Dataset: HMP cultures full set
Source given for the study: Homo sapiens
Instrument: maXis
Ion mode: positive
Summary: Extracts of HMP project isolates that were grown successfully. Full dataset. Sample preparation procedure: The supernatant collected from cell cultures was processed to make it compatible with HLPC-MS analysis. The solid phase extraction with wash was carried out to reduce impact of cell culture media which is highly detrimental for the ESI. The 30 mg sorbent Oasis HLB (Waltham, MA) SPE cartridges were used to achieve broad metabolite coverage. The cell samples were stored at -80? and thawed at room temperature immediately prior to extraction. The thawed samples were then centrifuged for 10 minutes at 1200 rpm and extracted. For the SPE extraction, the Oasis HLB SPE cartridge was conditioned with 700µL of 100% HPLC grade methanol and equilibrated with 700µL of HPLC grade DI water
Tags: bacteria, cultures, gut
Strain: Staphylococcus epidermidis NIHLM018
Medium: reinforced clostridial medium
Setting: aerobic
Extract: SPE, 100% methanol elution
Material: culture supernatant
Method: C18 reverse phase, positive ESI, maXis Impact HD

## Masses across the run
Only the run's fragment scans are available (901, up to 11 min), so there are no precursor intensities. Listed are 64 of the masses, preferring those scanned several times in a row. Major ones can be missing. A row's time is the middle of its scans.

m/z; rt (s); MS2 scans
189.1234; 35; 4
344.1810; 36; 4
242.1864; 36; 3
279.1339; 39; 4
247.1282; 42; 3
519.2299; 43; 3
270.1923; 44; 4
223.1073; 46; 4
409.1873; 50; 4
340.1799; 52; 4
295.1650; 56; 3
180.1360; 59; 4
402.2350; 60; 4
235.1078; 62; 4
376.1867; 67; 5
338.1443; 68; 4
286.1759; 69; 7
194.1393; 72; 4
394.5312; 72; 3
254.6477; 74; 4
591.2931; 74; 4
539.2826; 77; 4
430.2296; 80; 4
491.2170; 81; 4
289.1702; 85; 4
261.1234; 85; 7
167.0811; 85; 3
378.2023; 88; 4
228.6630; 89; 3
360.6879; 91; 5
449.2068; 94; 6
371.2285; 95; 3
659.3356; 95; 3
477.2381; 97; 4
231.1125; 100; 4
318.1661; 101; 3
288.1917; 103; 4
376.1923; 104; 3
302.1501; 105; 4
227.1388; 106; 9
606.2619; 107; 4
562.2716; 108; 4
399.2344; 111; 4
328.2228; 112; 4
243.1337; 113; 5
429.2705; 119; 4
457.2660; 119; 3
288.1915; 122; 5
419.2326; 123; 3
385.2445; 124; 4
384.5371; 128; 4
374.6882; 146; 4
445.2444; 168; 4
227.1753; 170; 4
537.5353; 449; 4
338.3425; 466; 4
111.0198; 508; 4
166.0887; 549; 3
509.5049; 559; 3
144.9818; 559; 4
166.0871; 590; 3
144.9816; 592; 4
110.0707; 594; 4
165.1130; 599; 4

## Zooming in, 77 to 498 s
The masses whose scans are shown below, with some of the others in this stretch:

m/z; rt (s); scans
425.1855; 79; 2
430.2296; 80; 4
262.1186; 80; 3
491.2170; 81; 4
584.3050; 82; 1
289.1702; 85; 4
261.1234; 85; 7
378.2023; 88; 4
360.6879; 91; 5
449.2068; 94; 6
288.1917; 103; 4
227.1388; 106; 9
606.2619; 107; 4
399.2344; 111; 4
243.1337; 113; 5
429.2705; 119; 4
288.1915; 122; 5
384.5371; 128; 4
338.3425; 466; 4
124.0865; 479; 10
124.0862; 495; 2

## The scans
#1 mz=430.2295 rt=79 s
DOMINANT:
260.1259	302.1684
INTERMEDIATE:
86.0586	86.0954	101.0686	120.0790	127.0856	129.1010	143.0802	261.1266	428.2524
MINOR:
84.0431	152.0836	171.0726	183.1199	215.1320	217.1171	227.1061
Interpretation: Ion C18H32N5O7+, likely [M+H]+ of C18H31N5O7; structure open. A better scan would help confirm this.
Candidates for C18H31N5O7 [M+H]+, with the chance of each: CC(C)CC(NC(=O)CN)C(=O)N1CC(O)CC1C(=O)NCC(=O)NC(C)C(=O)O (in silico) (8%) | CCC(C)C(NC(=O)CN)C(=O)N1CC(O)CC1C(=O)NCC(=O)NC(C)C(=O)O (in silico) (3%) | none of these (89%)
Fragment ions: 84.0431 C4H6NO+ | 86.0954 C5H12N+ | 127.0856 C6H11N2O+ | 143.0802 C6H11N2O2+ | 217.1171 C9H17N2O4+ | 227.1061 C15H15O2+ | 260.1259 C15H18NO3+ | 302.1684 C13H24N3O5+

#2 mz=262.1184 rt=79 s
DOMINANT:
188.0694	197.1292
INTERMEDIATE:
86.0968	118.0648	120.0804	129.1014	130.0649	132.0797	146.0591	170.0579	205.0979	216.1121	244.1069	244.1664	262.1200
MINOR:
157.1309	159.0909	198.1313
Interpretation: Tentatively Glycyl-tryptophan, NCC(=O)NC(Cc1c[nH]c2ccccc12)C(=O)O or a related isomer (C13H15N3O3, [M+H]+). Class: Carboxylic acids and derivatives.
Fragment ions: 86.0968 C5H12N+ | 118.0648 C8H8N+ | 130.0649 C9H8N+ | 132.0797 C9H10N+ | 146.0591 C9H8NO+ | 159.0909 C10H11N2+ | 188.0694 C11H10NO2+ (loss of C2H6N2O) | 216.1121 C12H14N3O+ (loss of CH2O2) | 244.1069 C13H14N3O2+ (loss of H2O) | 262.1200 C13H16N3O3+ precursor

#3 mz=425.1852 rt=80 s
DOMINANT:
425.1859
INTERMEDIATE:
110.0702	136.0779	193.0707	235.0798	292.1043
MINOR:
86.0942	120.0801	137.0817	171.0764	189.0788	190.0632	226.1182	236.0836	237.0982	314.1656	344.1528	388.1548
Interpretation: No confident match or formula.

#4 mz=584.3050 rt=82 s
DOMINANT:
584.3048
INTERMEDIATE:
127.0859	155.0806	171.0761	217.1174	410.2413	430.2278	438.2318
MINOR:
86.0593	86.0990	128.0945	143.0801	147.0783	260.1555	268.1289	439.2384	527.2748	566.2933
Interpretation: Ion C25H42N7O9+, likely [M+H]+ of C25H41N7O9; structure open. A better scan would help confirm this.
Fragment ions: 86.0593 C4H8NO+ | 127.0859 C6H11N2O+ | 143.0801 C6H11N2O2+ | 147.0783 C8H9N3+• | 155.0806 C7H11N2O2+ | 171.0761 C7H11N2O3+ | 260.1555 C20H20+• | 430.2278 C18H32N5O7+ | 439.2384 C17H35N4O9+ | 566.2933 C25H40N7O8+ (loss of H2O) | 584.3048 C25H42N7O9+ precursor

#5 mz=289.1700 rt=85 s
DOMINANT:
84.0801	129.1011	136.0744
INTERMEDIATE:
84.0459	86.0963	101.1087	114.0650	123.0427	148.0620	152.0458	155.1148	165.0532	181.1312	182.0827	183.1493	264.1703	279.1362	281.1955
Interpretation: Low-mass fragments fit 114.0650 C4H8N3O+, 86.0963 C5H12N+, 84.0801 C5H10N+.

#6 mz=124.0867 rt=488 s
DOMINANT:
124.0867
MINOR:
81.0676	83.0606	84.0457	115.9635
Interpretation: Composition C6H10N3+; not identified further.

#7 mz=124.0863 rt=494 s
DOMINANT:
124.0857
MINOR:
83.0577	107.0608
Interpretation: Composition C6H10N3+; not identified further. A better scan would help confirm this.

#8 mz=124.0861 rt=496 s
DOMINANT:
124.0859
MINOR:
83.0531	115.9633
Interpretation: Composition C6H10N3+; not identified further. A better scan would help confirm this.

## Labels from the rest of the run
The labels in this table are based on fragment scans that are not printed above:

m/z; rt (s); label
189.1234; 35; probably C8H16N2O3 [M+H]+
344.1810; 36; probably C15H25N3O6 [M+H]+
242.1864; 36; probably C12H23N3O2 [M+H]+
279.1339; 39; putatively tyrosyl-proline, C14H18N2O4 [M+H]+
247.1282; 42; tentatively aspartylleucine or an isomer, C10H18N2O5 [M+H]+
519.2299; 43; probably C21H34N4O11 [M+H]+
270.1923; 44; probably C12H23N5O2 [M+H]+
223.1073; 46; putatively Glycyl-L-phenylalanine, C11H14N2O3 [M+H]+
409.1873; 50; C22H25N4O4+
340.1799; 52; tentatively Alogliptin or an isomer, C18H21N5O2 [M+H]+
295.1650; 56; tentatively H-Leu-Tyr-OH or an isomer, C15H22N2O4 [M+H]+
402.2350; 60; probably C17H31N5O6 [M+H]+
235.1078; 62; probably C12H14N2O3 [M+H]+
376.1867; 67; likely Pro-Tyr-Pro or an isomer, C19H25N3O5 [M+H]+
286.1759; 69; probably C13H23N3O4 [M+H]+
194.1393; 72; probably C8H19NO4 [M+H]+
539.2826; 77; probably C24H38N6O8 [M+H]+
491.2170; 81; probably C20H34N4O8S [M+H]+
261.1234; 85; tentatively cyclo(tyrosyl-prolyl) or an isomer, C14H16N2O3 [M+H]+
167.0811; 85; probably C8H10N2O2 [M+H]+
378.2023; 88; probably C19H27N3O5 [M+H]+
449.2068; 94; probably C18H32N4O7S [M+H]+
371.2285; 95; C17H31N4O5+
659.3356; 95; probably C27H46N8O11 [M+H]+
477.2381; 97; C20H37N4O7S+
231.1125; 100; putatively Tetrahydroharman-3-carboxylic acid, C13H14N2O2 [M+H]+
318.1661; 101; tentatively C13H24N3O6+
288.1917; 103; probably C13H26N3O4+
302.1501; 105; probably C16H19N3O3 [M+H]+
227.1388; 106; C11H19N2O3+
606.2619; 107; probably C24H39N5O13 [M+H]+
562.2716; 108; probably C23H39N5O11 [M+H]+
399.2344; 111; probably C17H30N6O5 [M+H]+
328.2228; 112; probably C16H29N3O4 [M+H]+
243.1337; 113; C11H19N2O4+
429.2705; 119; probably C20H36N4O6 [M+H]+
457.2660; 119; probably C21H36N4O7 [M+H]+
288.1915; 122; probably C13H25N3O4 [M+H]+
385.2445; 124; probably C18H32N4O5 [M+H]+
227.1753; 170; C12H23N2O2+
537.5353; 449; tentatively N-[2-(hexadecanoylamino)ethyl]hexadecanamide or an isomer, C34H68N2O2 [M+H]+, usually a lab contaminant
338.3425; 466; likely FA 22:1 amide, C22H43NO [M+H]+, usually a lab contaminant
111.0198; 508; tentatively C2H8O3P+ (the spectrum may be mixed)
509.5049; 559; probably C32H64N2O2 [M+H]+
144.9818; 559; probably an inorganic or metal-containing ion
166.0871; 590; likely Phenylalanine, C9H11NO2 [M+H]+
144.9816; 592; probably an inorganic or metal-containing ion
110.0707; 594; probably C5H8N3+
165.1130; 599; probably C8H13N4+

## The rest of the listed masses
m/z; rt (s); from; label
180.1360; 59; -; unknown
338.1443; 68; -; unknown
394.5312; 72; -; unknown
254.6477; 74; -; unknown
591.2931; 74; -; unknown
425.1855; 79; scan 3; unknown
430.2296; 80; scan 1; probably C18H31N5O7 [M+H]+
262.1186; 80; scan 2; tentatively Glycyl-tryptophan or an isomer, C13H15N3O3 [M+H]+
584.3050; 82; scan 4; probably C25H41N7O9 [M+H]+
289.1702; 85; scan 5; unknown
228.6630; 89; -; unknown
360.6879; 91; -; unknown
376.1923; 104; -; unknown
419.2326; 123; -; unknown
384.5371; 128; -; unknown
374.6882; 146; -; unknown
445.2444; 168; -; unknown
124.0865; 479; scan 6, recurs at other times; probably C6H10N3+ (perhaps background, or a peak's tail)
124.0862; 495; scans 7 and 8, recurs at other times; probably C6H10N3+ (perhaps background, or a peak's tail)
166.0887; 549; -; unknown